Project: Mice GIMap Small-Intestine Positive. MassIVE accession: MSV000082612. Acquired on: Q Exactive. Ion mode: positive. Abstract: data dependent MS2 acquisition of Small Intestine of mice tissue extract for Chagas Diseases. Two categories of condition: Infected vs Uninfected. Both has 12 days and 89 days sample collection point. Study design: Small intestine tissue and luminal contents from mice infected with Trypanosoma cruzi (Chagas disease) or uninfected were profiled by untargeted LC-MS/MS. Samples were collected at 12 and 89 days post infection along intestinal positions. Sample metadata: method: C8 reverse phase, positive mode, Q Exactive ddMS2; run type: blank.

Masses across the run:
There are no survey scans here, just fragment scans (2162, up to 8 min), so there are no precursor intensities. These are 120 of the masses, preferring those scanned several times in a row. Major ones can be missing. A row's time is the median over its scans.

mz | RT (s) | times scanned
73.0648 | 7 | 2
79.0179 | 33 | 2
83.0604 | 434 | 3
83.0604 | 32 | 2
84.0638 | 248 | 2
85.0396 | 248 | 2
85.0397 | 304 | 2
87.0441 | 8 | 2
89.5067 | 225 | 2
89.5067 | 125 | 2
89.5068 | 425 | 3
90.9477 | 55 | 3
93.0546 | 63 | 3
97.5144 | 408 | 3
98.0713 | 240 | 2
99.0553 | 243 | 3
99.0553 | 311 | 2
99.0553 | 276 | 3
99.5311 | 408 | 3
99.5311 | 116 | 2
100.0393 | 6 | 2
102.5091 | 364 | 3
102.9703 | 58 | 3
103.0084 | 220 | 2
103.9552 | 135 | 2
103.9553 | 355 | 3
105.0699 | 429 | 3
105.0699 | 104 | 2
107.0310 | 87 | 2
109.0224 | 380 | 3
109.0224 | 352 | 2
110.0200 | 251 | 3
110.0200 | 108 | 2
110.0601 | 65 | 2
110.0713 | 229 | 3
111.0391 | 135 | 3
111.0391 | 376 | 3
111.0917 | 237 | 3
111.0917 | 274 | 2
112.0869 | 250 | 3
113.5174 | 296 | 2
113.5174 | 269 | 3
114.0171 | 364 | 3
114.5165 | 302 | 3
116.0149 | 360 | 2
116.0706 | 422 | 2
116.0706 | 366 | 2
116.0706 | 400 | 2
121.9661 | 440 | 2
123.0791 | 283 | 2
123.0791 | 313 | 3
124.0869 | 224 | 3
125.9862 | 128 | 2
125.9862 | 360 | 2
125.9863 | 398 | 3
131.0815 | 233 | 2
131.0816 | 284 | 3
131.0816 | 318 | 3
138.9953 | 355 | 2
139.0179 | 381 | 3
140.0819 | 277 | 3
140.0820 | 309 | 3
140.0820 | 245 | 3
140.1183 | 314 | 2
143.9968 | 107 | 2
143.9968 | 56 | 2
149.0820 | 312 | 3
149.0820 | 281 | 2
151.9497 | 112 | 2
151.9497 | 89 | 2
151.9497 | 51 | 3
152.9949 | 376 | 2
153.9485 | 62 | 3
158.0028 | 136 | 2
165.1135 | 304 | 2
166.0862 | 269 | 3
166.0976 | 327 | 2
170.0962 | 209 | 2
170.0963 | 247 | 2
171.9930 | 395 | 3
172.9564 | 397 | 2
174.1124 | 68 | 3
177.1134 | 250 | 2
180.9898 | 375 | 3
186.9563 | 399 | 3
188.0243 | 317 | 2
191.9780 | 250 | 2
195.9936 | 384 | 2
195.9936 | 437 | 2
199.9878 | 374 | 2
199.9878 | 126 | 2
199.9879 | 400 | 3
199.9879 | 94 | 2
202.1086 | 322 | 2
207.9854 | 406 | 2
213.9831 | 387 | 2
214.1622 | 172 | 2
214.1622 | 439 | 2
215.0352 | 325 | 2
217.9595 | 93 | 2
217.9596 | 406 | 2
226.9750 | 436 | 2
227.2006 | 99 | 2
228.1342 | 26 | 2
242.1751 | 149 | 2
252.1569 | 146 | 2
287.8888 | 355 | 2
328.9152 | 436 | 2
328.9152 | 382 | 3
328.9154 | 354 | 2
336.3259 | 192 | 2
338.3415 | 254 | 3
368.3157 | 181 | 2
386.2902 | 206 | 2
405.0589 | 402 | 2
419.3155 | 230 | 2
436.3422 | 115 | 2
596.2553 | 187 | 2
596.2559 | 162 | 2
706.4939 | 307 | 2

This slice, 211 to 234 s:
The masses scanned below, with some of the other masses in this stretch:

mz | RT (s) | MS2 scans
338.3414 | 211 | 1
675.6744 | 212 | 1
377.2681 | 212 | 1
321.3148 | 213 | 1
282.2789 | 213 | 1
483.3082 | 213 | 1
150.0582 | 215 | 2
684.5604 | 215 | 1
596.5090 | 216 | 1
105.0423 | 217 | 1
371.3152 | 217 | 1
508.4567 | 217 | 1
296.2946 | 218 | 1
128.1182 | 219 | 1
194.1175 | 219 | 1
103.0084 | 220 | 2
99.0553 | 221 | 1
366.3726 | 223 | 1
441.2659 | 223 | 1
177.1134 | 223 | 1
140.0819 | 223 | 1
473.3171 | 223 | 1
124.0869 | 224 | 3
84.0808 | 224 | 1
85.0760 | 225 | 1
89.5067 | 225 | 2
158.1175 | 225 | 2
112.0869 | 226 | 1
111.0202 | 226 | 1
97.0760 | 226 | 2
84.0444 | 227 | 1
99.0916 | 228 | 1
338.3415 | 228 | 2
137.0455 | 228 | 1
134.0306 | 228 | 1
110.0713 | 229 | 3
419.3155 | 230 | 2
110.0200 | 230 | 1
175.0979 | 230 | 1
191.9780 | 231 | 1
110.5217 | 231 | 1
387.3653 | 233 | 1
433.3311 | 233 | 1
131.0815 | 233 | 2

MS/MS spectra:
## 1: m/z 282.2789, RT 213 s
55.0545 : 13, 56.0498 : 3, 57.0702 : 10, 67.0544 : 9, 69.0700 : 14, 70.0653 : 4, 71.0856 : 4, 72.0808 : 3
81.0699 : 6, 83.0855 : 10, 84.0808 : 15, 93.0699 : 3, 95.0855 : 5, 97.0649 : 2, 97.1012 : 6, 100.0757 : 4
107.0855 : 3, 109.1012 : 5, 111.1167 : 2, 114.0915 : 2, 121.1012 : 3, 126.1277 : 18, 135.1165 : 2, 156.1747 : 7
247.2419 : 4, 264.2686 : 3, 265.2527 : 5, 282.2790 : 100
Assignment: The ion is C18H36NO+. May be an in-source fragment.
Peaks: 55.0545 C4H7+; 56.0498 C3H6N+; 57.0702 C4H9+; 67.0544 C5H7+; 69.0700 C5H9+; 70.0653 C4H8N+; 71.0856 C5H11+; 72.0808 C4H10N+; 81.0699 C6H9+; 83.0855 C6H11+; 84.0808 C5H10N+; 93.0699 C7H9+; 95.0855 C7H11+; 97.0649 C6H9O+; 97.1012 C7H13+; 100.0757 C5H10NO+; 107.0855 C8H11+; 109.1012 C8H13+; 111.1167 C8H15+; 114.0915 C6H12NO+; 121.1012 C9H13+; 126.1277 C8H16N+; 135.1165 C10H15+; 156.1747 C10H22N+; 247.2419 C18H31+ loss of H2O + NH3; 264.2686 C18H34N+ loss of H2O; 265.2527 C18H33O+ loss of NH3; 282.2790 C18H36NO+ (precursor)

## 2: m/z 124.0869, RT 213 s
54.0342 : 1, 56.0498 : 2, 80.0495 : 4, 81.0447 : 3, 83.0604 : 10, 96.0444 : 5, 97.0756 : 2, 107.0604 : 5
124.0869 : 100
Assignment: The ion is C6H10N3+.
Peaks: 54.0342 C3H4N+ loss of C3H6N2; 56.0498 C3H6N+ loss of C3H4N2; 80.0495 C5H6N+ loss of CH4N2; 81.0447 C4H5N2+ loss of C2H5N; 83.0604 C4H7N2+ loss of C2H3N; 97.0756 C5H9N2+ loss of HCN; 107.0604 C6H7N2+ loss of NH3; 124.0869 C6H10N3+ (precursor)

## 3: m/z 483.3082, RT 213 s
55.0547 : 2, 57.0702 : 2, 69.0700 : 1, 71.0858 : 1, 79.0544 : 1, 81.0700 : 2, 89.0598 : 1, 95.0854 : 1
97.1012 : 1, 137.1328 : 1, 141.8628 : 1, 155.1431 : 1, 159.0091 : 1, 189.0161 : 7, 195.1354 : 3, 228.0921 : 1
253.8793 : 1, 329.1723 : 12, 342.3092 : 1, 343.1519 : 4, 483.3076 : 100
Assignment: Small ions: 155.1431 C10H19O+, 97.1012 C7H13+, 95.0854 C7H11+, 81.0700 C6H9+, 69.0700 C5H9+, 57.0702 C4H9+, 55.0547 C4H7+. Candidate ion formulas, none certain: C28H44NaO5+, score 0.11.

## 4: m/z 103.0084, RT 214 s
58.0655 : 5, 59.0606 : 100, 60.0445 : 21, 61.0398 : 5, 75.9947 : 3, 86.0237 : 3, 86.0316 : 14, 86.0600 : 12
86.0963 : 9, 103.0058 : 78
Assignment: No confident match or formula.

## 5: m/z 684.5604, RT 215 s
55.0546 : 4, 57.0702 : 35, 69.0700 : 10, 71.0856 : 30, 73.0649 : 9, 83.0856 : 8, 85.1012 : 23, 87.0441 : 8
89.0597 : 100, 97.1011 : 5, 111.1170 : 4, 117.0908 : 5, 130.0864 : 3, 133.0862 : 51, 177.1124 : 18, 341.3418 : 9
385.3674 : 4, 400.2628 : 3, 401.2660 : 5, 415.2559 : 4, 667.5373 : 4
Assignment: [M+NH4]+ of C36H74O10; a weak lead is CCCCCCCCCCCCCCCCCCOCCOCCOCCOCCOCCOCCOCCOCCOCCO or something close to it.
Peaks: 57.0702 C4H9+; 69.0700 C5H9+; 71.0856 C5H11+; 73.0649 C4H9O+; 83.0856 C6H11+; 85.1012 C6H13+; 87.0441 C4H7O2+; 97.1011 C7H13+; 117.0908 C6H13O2+; 341.3418 C22H45O2+; 667.5373 C36H75O10+ loss of NH3

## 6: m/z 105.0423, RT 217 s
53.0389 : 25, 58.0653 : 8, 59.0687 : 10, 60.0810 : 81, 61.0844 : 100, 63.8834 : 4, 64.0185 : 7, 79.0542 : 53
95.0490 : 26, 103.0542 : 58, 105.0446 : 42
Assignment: Small ions: 53.0389 C4H5+.

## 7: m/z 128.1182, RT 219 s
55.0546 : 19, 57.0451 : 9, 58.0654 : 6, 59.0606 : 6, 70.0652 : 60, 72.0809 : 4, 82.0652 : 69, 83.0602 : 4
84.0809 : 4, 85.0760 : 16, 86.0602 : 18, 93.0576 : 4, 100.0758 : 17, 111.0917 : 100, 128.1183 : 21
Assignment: Likely formula C6H13N3 ([M+H]+, ion C6H14N3+).
Ranked candidates for C6H13N3 [M+H]+: 2-(2-methyl-4,5-dihydroimidazol-1-yl)ethanamine, CC1=NCCN1CCN: 23%; (2-methyl-1,4,5,6-tetrahydropyrimidin-6-yl)methanamine, CC1=NCCC(CN)N1: 6%; 2,6-dimethyl-1,4,5,6-tetrahydropyrimidin-4-amine, CC1=NC(N)CC(C)N1: 4%; other: 67%
Peaks: 55.0546 C4H7+ loss of C2H7N3; 57.0451 C2H5N2+ loss of C4H9N; 58.0654 C3H8N+ loss of C3H6N2; 59.0606 C2H7N2+ loss of C4H7N; 70.0652 C4H8N+ loss of C2H6N2; 82.0652 C5H8N+ loss of CH6N2; 85.0760 C4H9N2+ loss of C2H5N; 111.0917 C6H11N2+ loss of NH3; 128.1183 C6H14N3+ (precursor)

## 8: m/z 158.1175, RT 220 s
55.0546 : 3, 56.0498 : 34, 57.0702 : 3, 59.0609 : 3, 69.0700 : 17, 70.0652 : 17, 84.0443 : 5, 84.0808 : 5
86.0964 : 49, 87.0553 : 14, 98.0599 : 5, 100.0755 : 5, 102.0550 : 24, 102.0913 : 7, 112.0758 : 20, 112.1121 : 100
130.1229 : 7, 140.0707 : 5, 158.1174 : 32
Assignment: Likely formula C8H15NO2 ([M+H]+, ion C8H16NO2+).
Ranked candidates for C8H15NO2 [M+H]+: 2-(ethenylamino)-4-methylpentanoic acid, C=CNC(CC(C)C)C(=O)O: 13%; 2-methyl-4-(2-methylpropyl)-1,3-oxazolidin-5-one, CC(C)CC1NC(C)OC1=O: 4%; other: 83%
Peaks: 56.0498 C3H6N+; 69.0700 C5H9+ loss of C3H7NO2; 70.0652 C4H8N+ loss of C4H8O2; 84.0443 C4H6NO+ loss of C4H10O; 84.0808 C5H10N+ loss of C3H6O2; 86.0964 C5H12N+ loss of C3H4O2; 98.0599 C5H8NO+ loss of C3H8O; 100.0755 C5H10NO+ loss of C3H6O; 102.0550 C4H8NO2+ loss of C4H8; 102.0913 C5H12NO+ loss of C3H4O; 112.0758 C6H10NO+ loss of C2H6O; 112.1121 C7H14N+ loss of CH2O2; 130.1229 C7H16NO+ loss of CO; 158.1174 C8H16NO2+ (precursor)

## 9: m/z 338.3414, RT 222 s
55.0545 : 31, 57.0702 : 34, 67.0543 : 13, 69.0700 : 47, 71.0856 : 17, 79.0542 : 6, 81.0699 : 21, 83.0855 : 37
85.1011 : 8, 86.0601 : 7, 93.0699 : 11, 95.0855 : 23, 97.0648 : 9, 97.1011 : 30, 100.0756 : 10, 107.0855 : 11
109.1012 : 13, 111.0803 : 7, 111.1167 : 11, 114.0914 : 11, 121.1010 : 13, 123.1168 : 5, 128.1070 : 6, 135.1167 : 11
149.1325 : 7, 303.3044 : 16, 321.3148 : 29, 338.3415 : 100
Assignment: [M+H]+ of FA 22:1 amide, C22H43NO; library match, given at the level the spectrum supports.
Peaks: 55.0545 C4H7+; 57.0702 C4H9+; 67.0543 C5H7+; 69.0700 C5H9+; 71.0856 C5H11+; 79.0542 C6H7+; 81.0699 C6H9+; 83.0855 C6H11+; 85.1011 C6H13+; 86.0601 C4H8NO+; 93.0699 C7H9+; 95.0855 C7H11+; 97.0648 C6H9O+; 97.1011 C7H13+; 100.0756 C5H10NO+; 107.0855 C8H11+; 109.1012 C8H13+; 111.0803 C7H11O+; 111.1167 C8H15+; 114.0914 C6H12NO+; 121.1010 C9H13+; 123.1168 C9H15+; 128.1070 C7H14NO+; 135.1167 C10H15+; 149.1325 C11H17+; 303.3044 C22H39+ loss of H2O + NH3; 321.3148 C22H41O+ loss of NH3; 338.3415 C22H44NO+ (precursor)

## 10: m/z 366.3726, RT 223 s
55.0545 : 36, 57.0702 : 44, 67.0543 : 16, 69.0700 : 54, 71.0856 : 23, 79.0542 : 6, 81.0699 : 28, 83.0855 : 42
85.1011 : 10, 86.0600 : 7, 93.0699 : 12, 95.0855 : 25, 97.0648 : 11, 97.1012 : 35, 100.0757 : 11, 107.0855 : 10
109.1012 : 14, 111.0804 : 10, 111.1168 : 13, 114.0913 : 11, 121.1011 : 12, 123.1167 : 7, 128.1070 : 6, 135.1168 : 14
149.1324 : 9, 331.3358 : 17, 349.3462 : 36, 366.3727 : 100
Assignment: Likely formula C24H47NO ([M+H]+, ion C24H48NO+). Likely class: Fatty Acyls.
Peaks: 55.0545 C4H7+; 57.0702 C4H9+; 67.0543 C5H7+; 69.0700 C5H9+; 71.0856 C5H11+; 79.0542 C6H7+; 81.0699 C6H9+; 83.0855 C6H11+; 85.1011 C6H13+; 86.0600 C4H8NO+; 93.0699 C7H9+; 95.0855 C7H11+; 97.0648 C6H9O+; 97.1012 C7H13+; 100.0757 C5H10NO+; 107.0855 C8H11+; 109.1012 C8H13+; 111.0804 C7H11O+; 111.1168 C8H15+; 114.0913 C6H12NO+; 121.1011 C9H13+; 123.1167 C9H15+; 128.1070 C7H14NO+; 135.1168 C10H15+; 149.1324 C11H17+; 331.3358 C24H43+ loss of H2O + NH3; 349.3462 C24H45O+ loss of NH3; 366.3727 C24H48NO+ (precursor)

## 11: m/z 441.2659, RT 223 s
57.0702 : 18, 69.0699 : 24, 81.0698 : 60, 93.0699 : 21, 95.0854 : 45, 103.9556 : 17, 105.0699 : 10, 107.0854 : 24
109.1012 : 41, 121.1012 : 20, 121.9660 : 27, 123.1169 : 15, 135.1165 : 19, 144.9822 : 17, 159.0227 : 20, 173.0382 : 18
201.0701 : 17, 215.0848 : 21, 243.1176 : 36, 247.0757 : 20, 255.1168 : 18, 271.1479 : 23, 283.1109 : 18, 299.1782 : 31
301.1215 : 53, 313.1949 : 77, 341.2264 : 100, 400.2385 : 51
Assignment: Small ions: 135.1165 C10H15+, 123.1169 C9H15+, 121.1012 C9H13+, 109.1012 C8H13+, 107.0854 C8H11+, 105.0699 C8H9+, 95.0854 C7H11+, 93.0699 C7H9+, 81.0698 C6H9+, 69.0699 C5H9+, 57.0702 C4H9+.

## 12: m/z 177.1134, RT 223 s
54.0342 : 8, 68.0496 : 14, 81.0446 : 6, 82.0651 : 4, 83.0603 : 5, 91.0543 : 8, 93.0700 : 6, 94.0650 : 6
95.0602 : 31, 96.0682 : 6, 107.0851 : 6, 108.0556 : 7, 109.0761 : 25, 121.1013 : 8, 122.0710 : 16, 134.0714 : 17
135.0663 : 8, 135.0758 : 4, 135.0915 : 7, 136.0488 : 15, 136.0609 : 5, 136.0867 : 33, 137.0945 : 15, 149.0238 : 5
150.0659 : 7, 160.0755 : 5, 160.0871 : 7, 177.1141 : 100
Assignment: The ion is C9H13N4+.
Peaks: 54.0342 C3H4N+; 68.0496 C4H6N+; 81.0446 C4H5N2+ loss of C5H8N2; 82.0651 C5H8N+ loss of C4H5N3; 83.0603 C4H7N2+ loss of C5H6N2; 91.0543 C7H7+ loss of C2H6N4; 93.0700 C7H9+ loss of C2H4N4; 94.0650 C6H8N+ loss of C3H5N3; 95.0602 C5H7N2+ loss of C4H6N2; 108.0556 C5H6N3+ loss of C4H7N; 109.0761 C6H9N2+ loss of C3H4N2; 122.0710 C6H8N3+ loss of C3H5N; 134.0714 C7H8N3+ loss of C2H5N; 135.0663 C6H7N4+ loss of C3H6; 135.0915 C8H11N2+ loss of CH2N2; 136.0867 C7H10N3+ loss of C2H3N; 137.0945 C7H11N3+•; 160.0871 C9H10N3+ loss of NH3; 177.1141 C9H13N4+ (precursor)

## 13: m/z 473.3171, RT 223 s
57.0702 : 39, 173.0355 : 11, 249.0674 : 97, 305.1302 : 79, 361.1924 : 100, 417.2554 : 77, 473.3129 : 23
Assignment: Likely formula C29H45O3P ([M+H]+, ion C29H46O3P+).
Ranked candidates for C29H45O3P [M+H]+: CC(C)(C)c1ccc(OP(C)(=O)Oc2ccc(C(C)(C)C)cc2C(C)(C)C)c(C(C)(C)C)c1: 25%; bis(2,4-ditert-butylphenyl) methyl phosphite, COP(Oc1ccc(C(C)(C)C)cc1C(C)(C)C)Oc1ccc(C(C)(C)C)cc1C(C)(C)C: 14%; Cc1cc(C(C)(C)C)c(OP(O)Oc2ccc(C(C)(C)C)cc2C(C)(C)C)c(C(C)(C)C)c1: 11%; other: 50%
Peaks: 57.0702 C4H9+; 173.0355 C7H10O3P+; 249.0674 C13H14O3P+; 305.1302 C17H22O3P+; 361.1924 C21H30O3P+; 417.2554 C25H38O3P+ loss of C4H8; 473.3129 C29H46O3P+ (precursor)

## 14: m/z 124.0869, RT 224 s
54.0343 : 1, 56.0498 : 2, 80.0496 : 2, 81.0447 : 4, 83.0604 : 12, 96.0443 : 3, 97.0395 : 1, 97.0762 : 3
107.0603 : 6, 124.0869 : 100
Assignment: The ion is C6H10N3+.
Peaks: 54.0343 C3H4N+ loss of C3H6N2; 56.0498 C3H6N+ loss of C3H4N2; 80.0496 C5H6N+ loss of CH4N2; 81.0447 C4H5N2+ loss of C2H5N; 83.0604 C4H7N2+ loss of C2H3N; 97.0762 C5H9N2+ loss of HCN; 107.0603 C6H7N2+ loss of NH3; 124.0869 C6H10N3+ (precursor)

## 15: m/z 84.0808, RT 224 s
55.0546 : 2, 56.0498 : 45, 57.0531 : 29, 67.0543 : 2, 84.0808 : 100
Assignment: Likely formula C5H9N ([M+H]+, ion C5H10N+).
Peaks: 55.0546 C4H7+ loss of CH3N; 56.0498 C3H6N+ loss of C2H4; 67.0543 C5H7+ loss of NH3; 84.0808 C5H10N+ (precursor)

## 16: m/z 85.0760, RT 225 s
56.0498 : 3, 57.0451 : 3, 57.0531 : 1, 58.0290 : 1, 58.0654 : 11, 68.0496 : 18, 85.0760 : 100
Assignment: The ion is C4H9N2+. May be an in-source fragment.
Peaks: 56.0498 C3H6N+ loss of CH3N; 57.0451 C2H5N2+ loss of C2H4; 58.0654 C3H8N+ loss of HCN; 68.0496 C4H6N+ loss of NH3; 85.0760 C4H9N2+ (precursor)

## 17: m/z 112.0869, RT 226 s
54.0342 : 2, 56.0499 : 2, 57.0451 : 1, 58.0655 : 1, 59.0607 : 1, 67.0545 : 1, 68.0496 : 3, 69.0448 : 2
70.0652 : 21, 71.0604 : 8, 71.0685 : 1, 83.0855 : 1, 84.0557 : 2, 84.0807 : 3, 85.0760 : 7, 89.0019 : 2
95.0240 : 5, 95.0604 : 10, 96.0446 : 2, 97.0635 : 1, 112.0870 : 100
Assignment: The ion is C5H10N3+.
Peaks: 54.0342 C3H4N+ loss of C2H6N2; 56.0499 C3H6N+ loss of C2H4N2; 57.0451 C2H5N2+ loss of C3H5N; 58.0655 C3H8N+ loss of C2H2N2; 59.0607 C2H7N2+ loss of C3H3N; 68.0496 C4H6N+ loss of CH4N2; 69.0448 C3H5N2+ loss of C2H5N; 70.0652 C4H8N+ loss of CH2N2; 71.0604 C3H7N2+ loss of C2H3N; 84.0557 C3H6N3+ loss of C2H4; 85.0760 C4H9N2+ loss of HCN; 95.0604 C5H7N2+ loss of NH3; 112.0870 C5H10N3+ (precursor)

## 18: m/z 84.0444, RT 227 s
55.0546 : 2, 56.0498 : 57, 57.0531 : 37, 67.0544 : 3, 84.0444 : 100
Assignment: The ion is C4H6NO+. May be an in-source fragment.
Peaks: 56.0498 C3H6N+ loss of CO; 84.0444 C4H6NO+ (precursor)

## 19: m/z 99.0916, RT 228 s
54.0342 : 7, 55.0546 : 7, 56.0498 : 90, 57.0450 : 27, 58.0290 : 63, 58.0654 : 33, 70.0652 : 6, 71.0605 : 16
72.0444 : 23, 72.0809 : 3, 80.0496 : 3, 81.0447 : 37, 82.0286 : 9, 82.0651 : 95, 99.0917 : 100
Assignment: The ion is C5H11N2+.
Peaks: 54.0342 C3H4N+ loss of C2H7N; 55.0546 C4H7+ loss of CH4N2; 56.0498 C3H6N+ loss of C2H5N; 57.0450 C2H5N2+ loss of C3H6; 58.0654 C3H8N+ loss of C2H3N; 70.0652 C4H8N+ loss of CH3N; 71.0605 C3H7N2+ loss of C2H4; 82.0651 C5H8N+ loss of NH3; 99.0917 C5H11N2+ (precursor)

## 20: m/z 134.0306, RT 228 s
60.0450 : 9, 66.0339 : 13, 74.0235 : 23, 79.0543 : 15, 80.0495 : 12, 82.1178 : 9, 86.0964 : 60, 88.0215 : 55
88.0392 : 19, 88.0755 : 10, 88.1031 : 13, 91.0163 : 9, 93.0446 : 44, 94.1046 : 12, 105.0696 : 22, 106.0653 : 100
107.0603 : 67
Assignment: Small ions: 88.0392 C3H6NO2+, 74.0235 C2H4NO2+, 66.0339 C4H4N+.

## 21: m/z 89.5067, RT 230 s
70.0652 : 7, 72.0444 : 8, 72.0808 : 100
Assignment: Unassigned.

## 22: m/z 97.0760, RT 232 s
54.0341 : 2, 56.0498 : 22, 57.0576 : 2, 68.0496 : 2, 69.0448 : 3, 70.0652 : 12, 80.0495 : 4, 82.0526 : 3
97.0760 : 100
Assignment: The ion is C5H9N2+.
Peaks: 54.0341 C3H4N+ loss of C2H5N; 56.0498 C3H6N+ loss of C2H3N; 68.0496 C4H6N+ loss of CH3N; 69.0448 C3H5N2+ loss of C2H4; 70.0652 C4H8N+ loss of HCN; 80.0495 C5H6N+ loss of NH3; 97.0760 C5H9N2+ (precursor)

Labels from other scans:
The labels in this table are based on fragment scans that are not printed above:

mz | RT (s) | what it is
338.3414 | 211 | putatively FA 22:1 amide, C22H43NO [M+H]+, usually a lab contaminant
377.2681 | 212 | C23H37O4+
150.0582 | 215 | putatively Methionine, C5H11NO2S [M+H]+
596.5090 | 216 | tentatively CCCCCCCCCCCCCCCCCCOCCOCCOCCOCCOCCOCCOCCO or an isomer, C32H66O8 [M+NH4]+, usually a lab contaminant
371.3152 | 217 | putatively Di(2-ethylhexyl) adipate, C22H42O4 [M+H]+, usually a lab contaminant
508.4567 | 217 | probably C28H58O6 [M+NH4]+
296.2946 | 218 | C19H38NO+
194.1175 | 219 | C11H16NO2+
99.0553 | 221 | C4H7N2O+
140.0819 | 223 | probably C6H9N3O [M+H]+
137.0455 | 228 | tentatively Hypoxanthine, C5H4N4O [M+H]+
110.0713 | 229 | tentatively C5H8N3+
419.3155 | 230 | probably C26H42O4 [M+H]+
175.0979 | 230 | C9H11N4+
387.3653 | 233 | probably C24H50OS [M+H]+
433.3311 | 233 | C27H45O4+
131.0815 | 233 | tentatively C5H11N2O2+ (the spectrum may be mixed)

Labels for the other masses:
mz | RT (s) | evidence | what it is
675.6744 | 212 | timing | probably [2M+H]+ of the molecule that gives 338.3414 (putatively FA 22:1 amide), usually a lab contaminant
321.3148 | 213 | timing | probably [M+H-NH3]+ of the molecule that gives 338.3414 (putatively FA 22:1 amide), usually a lab contaminant
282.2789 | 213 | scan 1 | C18H36NO+
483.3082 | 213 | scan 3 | unassigned
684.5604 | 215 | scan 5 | tentatively CCCCCCCCCCCCCCCCCCOCCOCCOCCOCCOCCOCCOCCOCCOCCO or an isomer, C36H74O10 [M+NH4]+, usually a lab contaminant
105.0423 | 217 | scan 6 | unassigned
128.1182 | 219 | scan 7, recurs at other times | probably C6H13N3 [M+H]+ (perhaps background, or a peak's tail)
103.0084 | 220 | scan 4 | unassigned
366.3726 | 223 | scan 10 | probably C24H47NO [M+H]+
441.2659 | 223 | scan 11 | unassigned
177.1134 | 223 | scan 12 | C9H13N4+
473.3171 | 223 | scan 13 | probably C29H45O3P [M+H]+
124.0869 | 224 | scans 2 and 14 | C6H10N3+
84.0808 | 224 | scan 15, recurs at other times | probably C5H9N [M+H]+ (perhaps background, or a peak's tail)
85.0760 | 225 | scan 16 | probably C4H9N2+
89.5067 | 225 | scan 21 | unassigned
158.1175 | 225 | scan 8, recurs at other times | probably C8H15NO2 [M+H]+ (perhaps background, or a peak's tail)
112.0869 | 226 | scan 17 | C5H10N3+
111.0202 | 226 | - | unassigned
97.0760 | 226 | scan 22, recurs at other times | C5H9N2+ (perhaps background, or a peak's tail)
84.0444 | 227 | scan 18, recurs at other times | probably C4H6NO+ (perhaps background, or a peak's tail)
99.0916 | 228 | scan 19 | C5H11N2+
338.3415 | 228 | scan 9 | putatively FA 22:1 amide, C22H43NO [M+H]+, usually a lab contaminant
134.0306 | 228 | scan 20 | unassigned
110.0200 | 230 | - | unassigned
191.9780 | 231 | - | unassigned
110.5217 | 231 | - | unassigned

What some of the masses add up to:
- At 211 s, 3 masses probably come from one molecule, putatively FA 22:1 amide (C22H43NO), usually a lab contaminant: 338.3414 [M+H]+, 675.6744 [2M+H]+ and 321.3148 [M+H-NH3]+.